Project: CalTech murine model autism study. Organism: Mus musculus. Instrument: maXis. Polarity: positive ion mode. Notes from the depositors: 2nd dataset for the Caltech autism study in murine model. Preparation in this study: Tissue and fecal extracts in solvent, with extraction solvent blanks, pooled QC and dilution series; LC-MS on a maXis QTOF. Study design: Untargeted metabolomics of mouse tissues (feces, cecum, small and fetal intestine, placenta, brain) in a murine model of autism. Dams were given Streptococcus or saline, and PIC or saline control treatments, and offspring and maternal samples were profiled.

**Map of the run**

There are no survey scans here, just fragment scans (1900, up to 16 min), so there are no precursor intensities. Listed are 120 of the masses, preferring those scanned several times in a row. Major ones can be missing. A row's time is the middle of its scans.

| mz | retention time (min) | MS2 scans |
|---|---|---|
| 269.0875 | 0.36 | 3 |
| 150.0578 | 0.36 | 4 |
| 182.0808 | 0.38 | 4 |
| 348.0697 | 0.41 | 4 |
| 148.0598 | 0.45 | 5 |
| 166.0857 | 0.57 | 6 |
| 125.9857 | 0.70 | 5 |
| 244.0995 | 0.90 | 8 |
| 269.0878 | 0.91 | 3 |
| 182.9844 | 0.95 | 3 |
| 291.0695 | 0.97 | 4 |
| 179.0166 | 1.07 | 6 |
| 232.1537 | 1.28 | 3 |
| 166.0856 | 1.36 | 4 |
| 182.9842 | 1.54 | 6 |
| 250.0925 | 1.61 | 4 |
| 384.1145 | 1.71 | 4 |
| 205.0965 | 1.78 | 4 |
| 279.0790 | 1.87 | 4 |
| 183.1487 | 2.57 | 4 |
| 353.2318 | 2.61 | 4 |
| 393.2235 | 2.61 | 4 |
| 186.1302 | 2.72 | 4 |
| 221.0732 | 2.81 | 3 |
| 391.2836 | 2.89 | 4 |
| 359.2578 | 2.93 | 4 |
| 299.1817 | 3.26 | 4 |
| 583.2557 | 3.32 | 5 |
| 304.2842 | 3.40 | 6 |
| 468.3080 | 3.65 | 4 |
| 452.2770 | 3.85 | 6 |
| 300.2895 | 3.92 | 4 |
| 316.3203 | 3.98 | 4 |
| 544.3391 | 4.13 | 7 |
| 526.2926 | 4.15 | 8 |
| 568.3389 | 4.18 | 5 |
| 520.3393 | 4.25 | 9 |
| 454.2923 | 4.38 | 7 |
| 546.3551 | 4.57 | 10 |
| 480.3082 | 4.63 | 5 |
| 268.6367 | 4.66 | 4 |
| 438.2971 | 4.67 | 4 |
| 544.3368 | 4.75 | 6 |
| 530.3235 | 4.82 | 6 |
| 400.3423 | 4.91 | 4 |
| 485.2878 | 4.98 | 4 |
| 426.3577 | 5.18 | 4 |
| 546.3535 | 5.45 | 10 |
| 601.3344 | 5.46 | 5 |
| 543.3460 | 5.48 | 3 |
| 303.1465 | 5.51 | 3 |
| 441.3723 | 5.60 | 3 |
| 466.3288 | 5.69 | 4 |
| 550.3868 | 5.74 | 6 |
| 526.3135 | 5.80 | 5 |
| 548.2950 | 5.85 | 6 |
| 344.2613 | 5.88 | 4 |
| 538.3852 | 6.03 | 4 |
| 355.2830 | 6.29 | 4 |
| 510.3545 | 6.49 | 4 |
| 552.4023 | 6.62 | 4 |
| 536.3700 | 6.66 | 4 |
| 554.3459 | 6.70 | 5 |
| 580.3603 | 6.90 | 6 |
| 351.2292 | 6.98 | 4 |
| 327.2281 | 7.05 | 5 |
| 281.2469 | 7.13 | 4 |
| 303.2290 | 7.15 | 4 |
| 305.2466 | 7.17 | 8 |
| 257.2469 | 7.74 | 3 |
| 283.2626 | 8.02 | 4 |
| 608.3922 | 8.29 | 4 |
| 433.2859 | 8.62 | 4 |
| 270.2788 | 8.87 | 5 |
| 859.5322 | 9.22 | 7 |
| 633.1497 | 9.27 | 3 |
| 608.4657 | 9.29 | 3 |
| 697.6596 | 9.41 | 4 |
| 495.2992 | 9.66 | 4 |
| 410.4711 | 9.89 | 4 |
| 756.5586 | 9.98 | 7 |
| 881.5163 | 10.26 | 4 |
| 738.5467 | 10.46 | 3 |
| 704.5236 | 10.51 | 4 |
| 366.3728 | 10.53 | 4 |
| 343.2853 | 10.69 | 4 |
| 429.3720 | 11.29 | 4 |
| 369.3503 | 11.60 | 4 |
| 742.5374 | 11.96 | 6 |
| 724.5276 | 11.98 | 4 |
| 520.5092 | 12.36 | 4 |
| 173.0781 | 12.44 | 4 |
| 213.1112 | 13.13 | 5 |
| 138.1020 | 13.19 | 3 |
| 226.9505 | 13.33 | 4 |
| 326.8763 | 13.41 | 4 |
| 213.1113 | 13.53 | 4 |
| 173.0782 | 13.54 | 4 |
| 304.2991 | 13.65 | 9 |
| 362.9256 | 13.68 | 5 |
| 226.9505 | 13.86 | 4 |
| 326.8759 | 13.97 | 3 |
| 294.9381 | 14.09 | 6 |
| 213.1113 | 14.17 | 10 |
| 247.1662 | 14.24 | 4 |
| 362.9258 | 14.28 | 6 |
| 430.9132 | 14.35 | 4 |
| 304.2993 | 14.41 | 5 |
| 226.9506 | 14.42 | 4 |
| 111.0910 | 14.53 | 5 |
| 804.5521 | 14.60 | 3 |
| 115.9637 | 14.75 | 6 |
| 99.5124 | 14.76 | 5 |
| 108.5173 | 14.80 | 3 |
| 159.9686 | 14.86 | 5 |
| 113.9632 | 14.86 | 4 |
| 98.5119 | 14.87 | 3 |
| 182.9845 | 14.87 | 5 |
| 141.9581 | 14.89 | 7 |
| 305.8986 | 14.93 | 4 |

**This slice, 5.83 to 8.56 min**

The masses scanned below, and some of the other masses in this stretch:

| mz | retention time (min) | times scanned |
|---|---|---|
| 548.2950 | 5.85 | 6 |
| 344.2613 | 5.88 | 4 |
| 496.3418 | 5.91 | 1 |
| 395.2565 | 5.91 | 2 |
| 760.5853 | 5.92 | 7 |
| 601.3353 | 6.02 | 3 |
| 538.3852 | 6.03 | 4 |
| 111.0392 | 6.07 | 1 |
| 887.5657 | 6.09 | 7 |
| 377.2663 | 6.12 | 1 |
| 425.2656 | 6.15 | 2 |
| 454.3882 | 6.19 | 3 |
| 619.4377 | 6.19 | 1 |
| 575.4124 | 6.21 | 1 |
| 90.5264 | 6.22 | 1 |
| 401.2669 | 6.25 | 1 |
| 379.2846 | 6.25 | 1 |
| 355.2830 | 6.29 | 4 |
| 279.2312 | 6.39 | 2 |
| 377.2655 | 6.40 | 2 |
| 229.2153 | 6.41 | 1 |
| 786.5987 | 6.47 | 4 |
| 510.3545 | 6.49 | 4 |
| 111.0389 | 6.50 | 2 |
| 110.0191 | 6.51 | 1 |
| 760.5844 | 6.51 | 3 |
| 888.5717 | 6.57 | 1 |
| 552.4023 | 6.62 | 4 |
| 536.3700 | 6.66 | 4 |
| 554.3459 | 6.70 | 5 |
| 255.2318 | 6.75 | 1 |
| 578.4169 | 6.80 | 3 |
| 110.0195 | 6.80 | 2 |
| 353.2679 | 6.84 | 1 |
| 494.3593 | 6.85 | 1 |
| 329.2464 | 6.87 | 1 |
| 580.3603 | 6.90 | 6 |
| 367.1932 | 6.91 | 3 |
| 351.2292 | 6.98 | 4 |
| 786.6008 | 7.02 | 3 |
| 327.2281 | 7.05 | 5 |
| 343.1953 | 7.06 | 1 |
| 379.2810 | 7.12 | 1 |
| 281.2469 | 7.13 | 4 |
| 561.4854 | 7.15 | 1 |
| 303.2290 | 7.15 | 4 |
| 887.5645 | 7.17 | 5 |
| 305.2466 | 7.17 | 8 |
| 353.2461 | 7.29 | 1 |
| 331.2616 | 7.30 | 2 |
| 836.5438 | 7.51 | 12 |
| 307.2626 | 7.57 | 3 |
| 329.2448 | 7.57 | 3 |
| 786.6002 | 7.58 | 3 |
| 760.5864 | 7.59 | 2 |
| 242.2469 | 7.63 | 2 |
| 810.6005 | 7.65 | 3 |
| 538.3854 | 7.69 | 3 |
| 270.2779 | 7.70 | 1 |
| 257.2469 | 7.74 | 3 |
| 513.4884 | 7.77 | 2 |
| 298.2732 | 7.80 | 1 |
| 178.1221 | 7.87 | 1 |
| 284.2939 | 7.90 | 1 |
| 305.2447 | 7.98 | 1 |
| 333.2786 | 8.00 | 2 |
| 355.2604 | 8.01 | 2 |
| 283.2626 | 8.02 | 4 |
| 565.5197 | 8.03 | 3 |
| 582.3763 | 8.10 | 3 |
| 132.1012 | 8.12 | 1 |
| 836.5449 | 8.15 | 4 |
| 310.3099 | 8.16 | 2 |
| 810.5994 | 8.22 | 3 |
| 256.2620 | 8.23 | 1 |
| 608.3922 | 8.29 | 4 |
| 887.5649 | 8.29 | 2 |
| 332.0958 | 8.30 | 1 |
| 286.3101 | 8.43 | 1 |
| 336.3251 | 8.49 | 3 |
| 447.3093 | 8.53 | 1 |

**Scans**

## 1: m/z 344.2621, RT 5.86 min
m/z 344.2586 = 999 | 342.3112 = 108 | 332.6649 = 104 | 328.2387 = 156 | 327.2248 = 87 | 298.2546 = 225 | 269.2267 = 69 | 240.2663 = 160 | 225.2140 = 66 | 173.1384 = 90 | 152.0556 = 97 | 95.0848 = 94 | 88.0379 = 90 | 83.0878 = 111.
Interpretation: Small ions: 173.1384 C7H17N4O+, 95.0848 C7H11+, 88.0379 C3H6NO2+.

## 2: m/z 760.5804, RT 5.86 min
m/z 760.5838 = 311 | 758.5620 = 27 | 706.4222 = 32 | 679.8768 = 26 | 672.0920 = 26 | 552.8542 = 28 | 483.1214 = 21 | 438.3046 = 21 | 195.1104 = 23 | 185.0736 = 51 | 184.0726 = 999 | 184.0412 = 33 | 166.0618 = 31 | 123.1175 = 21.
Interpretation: Lipid: PC 34:1 (C42H82NO8P, [M+H]+). Only the total of carbons and double bonds is known.
Peaks: 184.0726 = C5H15NO4P+; 760.5838 = C42H83NO8P+ (precursor)

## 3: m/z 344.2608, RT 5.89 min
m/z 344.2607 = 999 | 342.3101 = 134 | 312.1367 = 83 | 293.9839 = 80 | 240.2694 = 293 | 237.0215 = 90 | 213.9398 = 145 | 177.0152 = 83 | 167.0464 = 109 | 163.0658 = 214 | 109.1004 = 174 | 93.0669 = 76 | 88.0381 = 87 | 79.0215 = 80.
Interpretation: Small ions: 109.1004 C8H13+, 88.0381 C3H6NO2+. Candidate ion formulas, none certain: C19H38NO2S+, score 0.09.

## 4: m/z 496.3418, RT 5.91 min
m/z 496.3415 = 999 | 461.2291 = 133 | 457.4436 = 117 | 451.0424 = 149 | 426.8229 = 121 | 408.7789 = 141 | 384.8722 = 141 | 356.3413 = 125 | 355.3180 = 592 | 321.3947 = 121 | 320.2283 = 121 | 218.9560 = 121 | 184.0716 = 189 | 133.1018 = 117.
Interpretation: Level 4: C24H51NO7P+.
Peaks: 133.1018 = C10H13+; 184.0716 = C5H15NO4P+; 355.3180 = C22H43O3+; 496.3415 = C24H51NO7P+ (precursor)

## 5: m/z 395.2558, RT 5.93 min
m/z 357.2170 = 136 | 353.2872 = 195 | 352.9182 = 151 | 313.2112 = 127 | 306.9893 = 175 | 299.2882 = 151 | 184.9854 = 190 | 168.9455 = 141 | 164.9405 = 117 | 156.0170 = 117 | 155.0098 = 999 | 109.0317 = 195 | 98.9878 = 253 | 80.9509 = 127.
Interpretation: Tentative composition C19H40O6P+. Some main peaks are unassigned, so the spectrum may be mixed.

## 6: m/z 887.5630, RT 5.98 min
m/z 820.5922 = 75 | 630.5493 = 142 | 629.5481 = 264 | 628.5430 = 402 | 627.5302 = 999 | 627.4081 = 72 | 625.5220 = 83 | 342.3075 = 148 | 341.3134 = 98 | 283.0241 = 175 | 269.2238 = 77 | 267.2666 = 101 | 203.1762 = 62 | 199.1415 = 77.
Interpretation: Probably PI 38:4, C47H83O13P, as [M+H]+. Estimated probability 0.75.
Peaks: 267.2666 = C18H35O+; 269.2238 = C20H29+; 625.5220 = C41H69O4+; 627.4081 = C34H59O10+; 627.5302 = C41H71O4+; 628.5430 = C41H72O4+•; 629.5481 = C41H73O4+

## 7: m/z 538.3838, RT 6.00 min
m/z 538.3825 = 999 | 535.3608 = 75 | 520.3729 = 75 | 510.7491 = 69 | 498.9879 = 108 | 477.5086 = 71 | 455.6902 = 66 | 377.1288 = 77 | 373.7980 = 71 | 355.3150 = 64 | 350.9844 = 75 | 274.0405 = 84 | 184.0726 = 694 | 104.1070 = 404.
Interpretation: Fragments are those of a lysophosphatidylcholine. Mass fits LPC 19:0, C27H56NO7P, as [M+H]+.
Peaks: 104.1070 = C5H14NO+; 184.0726 = C5H15NO4P+; 520.3729 = C27H55NO6P+ loss of H2O; 538.3825 = C27H57NO7P+ (precursor)

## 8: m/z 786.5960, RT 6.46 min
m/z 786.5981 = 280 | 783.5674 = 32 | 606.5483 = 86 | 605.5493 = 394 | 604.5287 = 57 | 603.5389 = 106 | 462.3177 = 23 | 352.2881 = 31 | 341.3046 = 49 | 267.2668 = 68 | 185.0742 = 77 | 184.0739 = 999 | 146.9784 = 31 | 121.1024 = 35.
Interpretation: Composition C44H85NO8P+; not identified further. Estimated probability 0.98. Likely class: Glycerophospholipids.
Peaks: 267.2668 = C18H35O+; 341.3046 = C21H41O3+; 604.5287 = C38H70NO4+; 605.5493 = C39H73O4+; 786.5981 = C44H85NO8P+ (precursor)

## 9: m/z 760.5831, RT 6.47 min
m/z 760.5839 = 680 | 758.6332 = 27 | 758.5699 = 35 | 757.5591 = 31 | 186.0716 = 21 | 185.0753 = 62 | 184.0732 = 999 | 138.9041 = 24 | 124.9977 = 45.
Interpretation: Level 3: PC 34:1 | C42H82NO8P | [M+H]+.
Peaks: 184.0732 = C5H15NO4P+; 760.5839 = C42H83NO8P+ (precursor)

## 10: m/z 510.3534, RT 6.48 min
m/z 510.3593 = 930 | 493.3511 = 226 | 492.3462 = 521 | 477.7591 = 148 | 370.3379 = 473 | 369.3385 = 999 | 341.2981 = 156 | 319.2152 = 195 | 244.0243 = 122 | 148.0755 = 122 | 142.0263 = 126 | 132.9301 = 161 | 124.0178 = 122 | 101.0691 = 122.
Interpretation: Fragments are those of a lysophosphatidylethanolamine. Mass fits LPE 20:0, C25H52NO7P, as [M+H]+.
Peaks: 142.0263 = C2H9NO4P+; 148.0755 = C9H10NO+; 492.3462 = C25H51NO6P+ loss of H2O; 510.3593 = C25H53NO7P+ (precursor)

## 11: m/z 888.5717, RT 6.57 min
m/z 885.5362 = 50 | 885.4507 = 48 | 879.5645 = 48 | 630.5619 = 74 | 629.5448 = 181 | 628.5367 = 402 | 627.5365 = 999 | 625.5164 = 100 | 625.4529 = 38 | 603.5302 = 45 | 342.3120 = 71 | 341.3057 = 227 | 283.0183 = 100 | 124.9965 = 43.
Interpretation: Tentatively the lipid PI 38:4 (C47H83O13P, [M+H]+). What was isolated is the M+1 isotope of that ion. Estimated probability 0.69.

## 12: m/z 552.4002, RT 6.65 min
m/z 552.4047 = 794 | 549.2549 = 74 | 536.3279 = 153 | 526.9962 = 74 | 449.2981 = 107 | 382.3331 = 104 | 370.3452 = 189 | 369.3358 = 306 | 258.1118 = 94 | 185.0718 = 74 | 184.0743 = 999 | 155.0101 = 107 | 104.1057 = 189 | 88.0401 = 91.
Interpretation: Lipid: LPC 20:0 (C28H58NO7P, [M+H]+).
Peaks: 88.0401 = C3H6NO2+; 104.1057 = C5H14NO+; 155.0101 = C3H8O5P+; 369.3358 = C23H45O3+; 370.3452 = C26H44N+; 382.3331 = C23H44NO3+; 552.4047 = C28H59NO7P+ (precursor)

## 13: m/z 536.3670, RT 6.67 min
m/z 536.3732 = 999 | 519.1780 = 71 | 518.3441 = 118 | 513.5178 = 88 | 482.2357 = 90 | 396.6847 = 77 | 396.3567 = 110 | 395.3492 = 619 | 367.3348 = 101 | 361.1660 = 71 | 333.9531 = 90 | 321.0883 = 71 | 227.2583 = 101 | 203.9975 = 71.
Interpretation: Fragments are those of a lysophosphatidylethanolamine. Mass fits LPE 22:1, C27H54NO7P, as [M+H]+.
Peaks: 395.3492 = C25H47O3+; 536.3732 = C27H55NO7P+ (precursor)

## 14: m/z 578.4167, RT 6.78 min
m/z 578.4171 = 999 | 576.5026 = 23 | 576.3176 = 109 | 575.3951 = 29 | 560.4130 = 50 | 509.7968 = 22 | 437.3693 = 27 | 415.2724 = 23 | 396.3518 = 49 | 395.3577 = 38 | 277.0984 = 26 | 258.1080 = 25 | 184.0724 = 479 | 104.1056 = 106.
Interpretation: [M+H]+ of LPC 22:1, C30H60NO7P (rule-based lipid annotation).
Peaks: 104.1056 = C5H14NO+; 184.0724 = C5H15NO4P+; 258.1080 = C8H21NO6P+; 277.0984 = C15H18O3P+; 578.4171 = C30H61NO7P+ (precursor)

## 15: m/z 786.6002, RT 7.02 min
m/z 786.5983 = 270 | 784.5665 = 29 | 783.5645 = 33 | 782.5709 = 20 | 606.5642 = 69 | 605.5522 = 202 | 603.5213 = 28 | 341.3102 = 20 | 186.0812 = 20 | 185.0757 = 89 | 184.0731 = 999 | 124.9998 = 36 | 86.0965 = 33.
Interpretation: Level 3: PC 36:2 | C44H84NO8P | [M+H]+.
Peaks: 184.0731 = C5H15NO4P+; 786.5983 = C44H85NO8P+ (precursor)

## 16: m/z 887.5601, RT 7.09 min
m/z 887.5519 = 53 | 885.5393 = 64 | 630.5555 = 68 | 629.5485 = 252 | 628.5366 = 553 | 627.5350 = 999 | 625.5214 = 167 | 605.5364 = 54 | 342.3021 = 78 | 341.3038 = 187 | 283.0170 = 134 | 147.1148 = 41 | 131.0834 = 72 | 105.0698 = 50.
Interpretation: Ion C47H84O13P+, likely [M+H]+ of C47H83O13P; structure open. Estimated probability 0.92. Likely class: Glycerophospholipids.
Peaks: 105.0698 = C8H9+; 341.3038 = C21H41O3+; 625.5214 = C41H69O4+; 627.5350 = C41H71O4+; 629.5485 = C41H73O4+; 887.5519 = C47H84O13P+ (precursor)

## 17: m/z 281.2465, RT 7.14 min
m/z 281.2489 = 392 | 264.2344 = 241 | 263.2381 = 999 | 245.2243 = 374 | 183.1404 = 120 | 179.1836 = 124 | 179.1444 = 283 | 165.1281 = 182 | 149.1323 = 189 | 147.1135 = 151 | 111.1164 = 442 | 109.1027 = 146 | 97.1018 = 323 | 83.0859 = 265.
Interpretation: Composition C18H33O2+; not identified further. Estimated probability 1.00. Likely class: Fatty Acyls.
Peaks: 83.0859 = C6H11+; 97.1018 = C7H13+; 111.1164 = C8H15+; 149.1323 = C11H17+; 165.1281 = C11H17O+; 245.2243 = C18H29+ loss of 2 H2O; 263.2381 = C18H31O+ loss of H2O; 281.2489 = C18H33O2+ (precursor)

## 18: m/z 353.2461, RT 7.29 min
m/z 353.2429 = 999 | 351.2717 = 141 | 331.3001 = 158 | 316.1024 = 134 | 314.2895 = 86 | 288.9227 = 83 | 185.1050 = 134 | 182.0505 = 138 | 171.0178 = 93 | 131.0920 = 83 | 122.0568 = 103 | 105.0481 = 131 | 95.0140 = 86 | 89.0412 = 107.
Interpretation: Tentative composition C22H34NaO2+. Another ion of the same compound would help confirm this. Some main peaks are unassigned, so the spectrum may be mixed.

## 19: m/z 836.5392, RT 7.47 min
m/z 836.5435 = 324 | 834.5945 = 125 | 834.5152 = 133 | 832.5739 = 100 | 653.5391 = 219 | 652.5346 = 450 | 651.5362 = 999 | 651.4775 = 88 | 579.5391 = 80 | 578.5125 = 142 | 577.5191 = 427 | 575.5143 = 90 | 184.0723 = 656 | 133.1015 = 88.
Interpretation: Level 3: PS 40:6 | C46H78NO10P | [M+H]+.
Peaks: 133.1015 = C10H13+; 577.5191 = C37H69O4+; 578.5125 = C36H68NO4+; 836.5435 = C46H79NO10P+ (precursor)

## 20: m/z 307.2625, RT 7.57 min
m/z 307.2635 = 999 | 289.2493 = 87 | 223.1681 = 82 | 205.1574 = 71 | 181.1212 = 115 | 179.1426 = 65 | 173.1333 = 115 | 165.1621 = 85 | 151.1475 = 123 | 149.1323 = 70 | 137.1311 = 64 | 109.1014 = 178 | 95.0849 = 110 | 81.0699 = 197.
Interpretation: Composition C20H35O2+; not identified further. Estimated probability 1.00.
Peaks: 81.0699 = C6H9+; 95.0849 = C7H11+; 109.1014 = C8H13+; 137.1311 = C10H17+; 149.1323 = C11H17+; 151.1475 = C11H19+; 179.1426 = C12H19O+; 181.1212 = C11H17O2+; 205.1574 = C14H21O+; 223.1681 = C14H23O2+ loss of C6H12; 307.2635 = C20H35O2+ (precursor)

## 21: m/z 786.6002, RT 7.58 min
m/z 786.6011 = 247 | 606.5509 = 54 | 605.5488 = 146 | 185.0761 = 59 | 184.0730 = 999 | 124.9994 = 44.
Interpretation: phosphatidylcholine; PC 36:2; C44H84NO8P; [M+H]+.
Peaks: 124.9994 = C2H6O4P+; 184.0730 = C5H15NO4P+; 605.5488 = C39H73O4+; 786.6011 = C44H85NO8P+ (precursor)

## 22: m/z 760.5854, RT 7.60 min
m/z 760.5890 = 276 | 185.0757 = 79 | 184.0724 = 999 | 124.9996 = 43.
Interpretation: Ion C42H83NO8P+, likely [M+H]+ of C42H82NO8P; structure open. Estimated probability 0.96.
Peaks: 124.9996 = C2H6O4P+; 184.0724 = C5H15NO4P+; 760.5890 = C42H83NO8P+ (precursor)

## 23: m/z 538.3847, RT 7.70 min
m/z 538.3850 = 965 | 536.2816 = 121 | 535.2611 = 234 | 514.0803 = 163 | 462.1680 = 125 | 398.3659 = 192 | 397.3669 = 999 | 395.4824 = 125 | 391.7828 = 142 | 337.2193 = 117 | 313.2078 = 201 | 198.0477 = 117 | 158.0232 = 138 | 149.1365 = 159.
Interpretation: Lipid: LPE 22:0 (C27H56NO7P, [M+H]+).
Peaks: 397.3669 = C25H49O3+; 538.3850 = C27H57NO7P+ (precursor)

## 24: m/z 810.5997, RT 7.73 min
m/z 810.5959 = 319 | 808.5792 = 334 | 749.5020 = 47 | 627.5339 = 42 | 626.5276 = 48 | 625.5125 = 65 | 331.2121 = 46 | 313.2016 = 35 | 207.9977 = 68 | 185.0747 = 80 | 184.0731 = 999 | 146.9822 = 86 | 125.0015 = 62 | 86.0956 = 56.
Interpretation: Ion C46H85NO8P+, likely [M+H]+ of C46H84NO8P; structure open. Estimated probability 0.92. Likely class: Glycerophospholipids.
Peaks: 86.0956 = C5H12N+; 184.0731 = C5H15NO4P+; 625.5125 = C34H74O7P+; 627.5339 = C41H71O4+; 810.5959 = C46H85NO8P+ (precursor)

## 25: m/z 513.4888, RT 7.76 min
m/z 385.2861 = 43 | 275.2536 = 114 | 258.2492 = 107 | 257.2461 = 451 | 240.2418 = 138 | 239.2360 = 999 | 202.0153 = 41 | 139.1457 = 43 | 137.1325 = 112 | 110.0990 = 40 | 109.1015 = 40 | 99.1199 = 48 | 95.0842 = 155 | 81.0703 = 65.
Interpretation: Composition C32H65O4+; not identified further. Estimated probability 0.96.
Peaks: 81.0703 = C6H9+; 95.0842 = C7H11+; 109.1015 = C8H13+; 137.1325 = C10H17+; 239.2360 = C16H31O+; 257.2461 = C16H33O2+

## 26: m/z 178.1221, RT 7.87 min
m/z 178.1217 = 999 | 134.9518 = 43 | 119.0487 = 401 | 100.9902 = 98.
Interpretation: Composition C11H16NO+; not identified further. Estimated probability 0.98.
Peaks: 119.0487 = C8H7O+ loss of C3H9N; 178.1217 = C11H16NO+ (precursor)

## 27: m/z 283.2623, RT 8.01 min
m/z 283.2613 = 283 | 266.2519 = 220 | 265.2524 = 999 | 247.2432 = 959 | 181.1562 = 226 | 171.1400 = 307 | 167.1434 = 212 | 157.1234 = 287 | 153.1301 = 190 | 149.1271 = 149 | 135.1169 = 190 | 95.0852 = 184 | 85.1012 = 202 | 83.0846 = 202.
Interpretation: Composition C18H35O2+; not identified further. Estimated probability 1.00.
Peaks: 83.0846 = C6H11+; 85.1012 = C6H13+; 95.0852 = C7H11+; 135.1169 = C10H15+; 167.1434 = C11H19O+; 247.2432 = C18H31+ loss of 2 H2O; 265.2524 = C18H33O+ loss of H2O; 283.2613 = C18H35O2+ (precursor)
Structure candidates for C18H34O2 [M+H]+, most likely first: 5-tetradecyloxolan-2-one, CCCCCCCCCCCCCCC1CCC(=O)O1, p=0.16; not listed, p=0.84

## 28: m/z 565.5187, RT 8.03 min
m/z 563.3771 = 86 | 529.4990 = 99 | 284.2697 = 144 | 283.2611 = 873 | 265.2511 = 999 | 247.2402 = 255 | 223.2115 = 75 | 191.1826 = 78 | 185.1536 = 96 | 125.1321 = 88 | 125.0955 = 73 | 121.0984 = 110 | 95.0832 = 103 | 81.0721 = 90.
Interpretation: Composition C36H69O4+; not identified further. Estimated probability 1.00.
Peaks: 125.0955 = C8H13O+; 125.1321 = C9H17+; 185.1536 = C11H21O2+; 247.2402 = C18H31+; 265.2511 = C18H33O+; 283.2611 = C18H35O2+; 529.4990 = C36H65O2+ loss of 2 H2O

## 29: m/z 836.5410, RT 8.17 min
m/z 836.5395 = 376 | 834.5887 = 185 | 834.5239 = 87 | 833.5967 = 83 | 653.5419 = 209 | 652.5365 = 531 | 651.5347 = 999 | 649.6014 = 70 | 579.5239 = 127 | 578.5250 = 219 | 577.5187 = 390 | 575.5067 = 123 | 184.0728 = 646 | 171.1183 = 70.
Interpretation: phosphatidylserine; PS 40:6; C46H78NO10P; [M+H]+.
Peaks: 577.5187 = C37H69O4+; 836.5395 = C46H79NO10P+ (precursor)

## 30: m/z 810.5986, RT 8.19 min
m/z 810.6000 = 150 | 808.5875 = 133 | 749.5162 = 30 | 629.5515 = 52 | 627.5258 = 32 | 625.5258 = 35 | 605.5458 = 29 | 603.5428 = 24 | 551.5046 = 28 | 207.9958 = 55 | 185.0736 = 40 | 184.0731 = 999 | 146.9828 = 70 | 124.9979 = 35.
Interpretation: Ion C46H85NO8P+, likely [M+H]+ of C46H84NO8P; structure open. Estimated probability 0.93. Likely class: Glycerophospholipids.
Peaks: 146.9828 = C4H4O4P+; 184.0731 = C5H15NO4P+; 810.6000 = C46H85NO8P+ (precursor)

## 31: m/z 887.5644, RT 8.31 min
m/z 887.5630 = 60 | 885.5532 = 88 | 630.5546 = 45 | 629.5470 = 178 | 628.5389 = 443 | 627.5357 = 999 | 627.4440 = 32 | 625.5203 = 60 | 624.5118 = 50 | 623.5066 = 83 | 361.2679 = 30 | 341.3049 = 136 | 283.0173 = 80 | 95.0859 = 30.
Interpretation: Ion C47H84O13P+, likely [M+H]+ of C47H83O13P; structure open. Estimated probability 0.95. Likely class: Glycerophospholipids.
Peaks: 341.3049 = C21H41O3+; 625.5203 = C41H69O4+; 627.5357 = C41H71O4+; 629.5470 = C41H73O4+; 887.5630 = C47H84O13P+ (precursor)

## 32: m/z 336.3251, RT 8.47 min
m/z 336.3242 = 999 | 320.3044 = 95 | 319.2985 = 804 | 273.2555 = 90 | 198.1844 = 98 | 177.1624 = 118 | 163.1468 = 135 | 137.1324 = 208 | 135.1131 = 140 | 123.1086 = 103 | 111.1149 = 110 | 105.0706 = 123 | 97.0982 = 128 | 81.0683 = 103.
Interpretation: Tentatively the lipid FA 22:2 amide (C22H41NO, [M+H]+). Estimated probability 0.56.
Peaks: 105.0706 = C8H9+; 137.1324 = C10H17+; 163.1468 = C12H19+; 177.1624 = C13H21+; 198.1844 = C12H24NO+; 273.2555 = C20H33+; 319.2985 = C22H39O+ loss of NH3; 336.3242 = C22H42NO+ (precursor)

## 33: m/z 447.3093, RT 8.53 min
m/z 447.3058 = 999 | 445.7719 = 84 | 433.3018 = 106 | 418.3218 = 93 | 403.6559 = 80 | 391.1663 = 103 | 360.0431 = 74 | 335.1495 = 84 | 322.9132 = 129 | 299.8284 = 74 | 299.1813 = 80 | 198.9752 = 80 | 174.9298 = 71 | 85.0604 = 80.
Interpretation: Tentative composition C25H44NaO5+. Another ion of the same compound would help confirm this.

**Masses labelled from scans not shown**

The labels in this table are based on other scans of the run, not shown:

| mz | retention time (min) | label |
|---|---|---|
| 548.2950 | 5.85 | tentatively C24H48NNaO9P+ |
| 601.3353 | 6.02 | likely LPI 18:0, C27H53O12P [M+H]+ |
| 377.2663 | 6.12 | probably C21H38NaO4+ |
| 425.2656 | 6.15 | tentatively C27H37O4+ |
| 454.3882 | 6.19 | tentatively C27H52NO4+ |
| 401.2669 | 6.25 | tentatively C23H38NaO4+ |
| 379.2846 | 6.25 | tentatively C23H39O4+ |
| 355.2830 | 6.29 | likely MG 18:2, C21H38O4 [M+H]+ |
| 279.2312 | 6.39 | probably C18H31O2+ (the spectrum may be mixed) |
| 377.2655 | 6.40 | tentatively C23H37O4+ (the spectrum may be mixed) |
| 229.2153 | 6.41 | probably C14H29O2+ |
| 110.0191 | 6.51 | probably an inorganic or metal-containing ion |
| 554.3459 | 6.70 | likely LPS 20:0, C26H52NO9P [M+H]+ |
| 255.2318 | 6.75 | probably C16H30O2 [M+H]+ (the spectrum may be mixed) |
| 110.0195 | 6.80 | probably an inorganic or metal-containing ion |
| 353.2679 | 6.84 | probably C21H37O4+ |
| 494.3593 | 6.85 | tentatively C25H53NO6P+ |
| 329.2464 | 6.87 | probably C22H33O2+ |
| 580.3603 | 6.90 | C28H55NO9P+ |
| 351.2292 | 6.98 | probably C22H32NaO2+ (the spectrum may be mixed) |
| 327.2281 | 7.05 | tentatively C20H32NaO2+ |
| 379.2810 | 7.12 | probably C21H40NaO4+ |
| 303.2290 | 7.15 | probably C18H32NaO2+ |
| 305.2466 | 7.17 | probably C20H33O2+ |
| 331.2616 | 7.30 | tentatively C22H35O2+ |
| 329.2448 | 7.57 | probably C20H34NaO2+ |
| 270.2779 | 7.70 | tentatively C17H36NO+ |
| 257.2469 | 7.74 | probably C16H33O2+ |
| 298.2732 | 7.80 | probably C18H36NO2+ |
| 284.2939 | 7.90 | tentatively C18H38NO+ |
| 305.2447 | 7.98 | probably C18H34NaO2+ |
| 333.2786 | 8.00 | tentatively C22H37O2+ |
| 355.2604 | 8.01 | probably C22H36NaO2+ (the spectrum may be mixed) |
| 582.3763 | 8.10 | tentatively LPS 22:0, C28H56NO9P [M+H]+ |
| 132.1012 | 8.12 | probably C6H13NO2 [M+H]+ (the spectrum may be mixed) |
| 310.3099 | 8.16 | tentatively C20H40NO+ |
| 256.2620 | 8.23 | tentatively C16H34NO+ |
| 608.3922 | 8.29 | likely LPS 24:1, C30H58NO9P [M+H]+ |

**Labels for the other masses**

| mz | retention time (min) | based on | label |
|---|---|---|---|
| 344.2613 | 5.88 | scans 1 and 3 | unlabelled |
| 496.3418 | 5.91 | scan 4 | C24H51NO7P+ |
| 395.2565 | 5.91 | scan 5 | tentatively C19H40O6P+ (the spectrum may be mixed) |
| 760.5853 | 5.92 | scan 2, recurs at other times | PC 34:1, C42H82NO8P [M+H]+ (perhaps background, or a peak's tail) |
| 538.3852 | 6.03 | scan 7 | LPC 19:0, C27H56NO7P [M+H]+ |
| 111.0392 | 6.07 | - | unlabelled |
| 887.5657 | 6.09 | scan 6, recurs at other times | likely PI 38:4, C47H83O13P [M+H]+ (perhaps background, or a peak's tail) |
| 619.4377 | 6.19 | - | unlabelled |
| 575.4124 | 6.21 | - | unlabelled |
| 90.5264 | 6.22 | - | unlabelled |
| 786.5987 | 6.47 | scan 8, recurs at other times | C44H85NO8P+ (perhaps background, or a peak's tail) |
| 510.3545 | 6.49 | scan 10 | LPE 20:0, C25H52NO7P [M+H]+ |
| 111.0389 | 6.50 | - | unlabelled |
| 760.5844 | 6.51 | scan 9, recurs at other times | PC 34:1, C42H82NO8P [M+H]+ (perhaps background, or a peak's tail) |
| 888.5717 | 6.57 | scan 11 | perhaps an isotope peak of C47H84O13P+ |
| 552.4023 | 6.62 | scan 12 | LPC 20:0, C28H58NO7P [M+H]+ |
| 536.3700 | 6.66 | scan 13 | LPE 22:1, C27H54NO7P [M+H]+ |
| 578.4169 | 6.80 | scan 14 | LPC 22:1, C30H60NO7P [M+H]+ |
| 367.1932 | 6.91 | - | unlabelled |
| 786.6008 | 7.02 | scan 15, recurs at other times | PC 36:2, C44H84NO8P [M+H]+ (perhaps background, or a peak's tail) |
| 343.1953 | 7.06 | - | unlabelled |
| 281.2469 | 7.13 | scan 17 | C18H33O2+ |
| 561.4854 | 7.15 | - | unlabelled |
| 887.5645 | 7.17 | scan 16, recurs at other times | probably C47H83O13P [M+H]+ (perhaps background, or a peak's tail) |
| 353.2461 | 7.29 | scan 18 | tentatively C22H34NaO2+ (the spectrum may be mixed) |
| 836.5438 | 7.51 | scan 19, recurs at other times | PS 40:6, C46H78NO10P [M+H]+ (perhaps background, or a peak's tail) |
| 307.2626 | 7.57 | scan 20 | C20H35O2+ |
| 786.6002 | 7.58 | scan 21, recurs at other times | PC 36:2, C44H84NO8P [M+H]+ (perhaps background, or a peak's tail) |
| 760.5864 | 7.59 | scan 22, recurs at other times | probably C42H82NO8P [M+H]+ (perhaps background, or a peak's tail) |
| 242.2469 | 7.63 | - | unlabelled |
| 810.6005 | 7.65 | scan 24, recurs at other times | probably C46H84NO8P [M+H]+ (perhaps background, or a peak's tail) |
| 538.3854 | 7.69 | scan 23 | LPE 22:0, C27H56NO7P [M+H]+ |
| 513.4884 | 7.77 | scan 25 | C32H65O4+ |
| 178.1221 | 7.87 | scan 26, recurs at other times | C11H16NO+ (perhaps background, or a peak's tail) |
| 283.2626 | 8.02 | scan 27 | C18H35O2+ |
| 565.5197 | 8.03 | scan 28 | C36H69O4+ |
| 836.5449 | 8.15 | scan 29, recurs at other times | PS 40:6, C46H78NO10P [M+H]+ (perhaps background, or a peak's tail) |
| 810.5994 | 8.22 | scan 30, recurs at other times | probably C46H84NO8P [M+H]+ (perhaps background, or a peak's tail) |
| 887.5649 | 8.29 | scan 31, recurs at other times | probably C47H83O13P [M+H]+ (perhaps background, or a peak's tail) |
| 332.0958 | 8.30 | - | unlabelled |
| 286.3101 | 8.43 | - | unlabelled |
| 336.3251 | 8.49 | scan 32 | tentatively FA 22:2 amide, C22H41NO [M+H]+, usually a lab contaminant |
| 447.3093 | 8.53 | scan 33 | tentatively C25H44NaO5+ |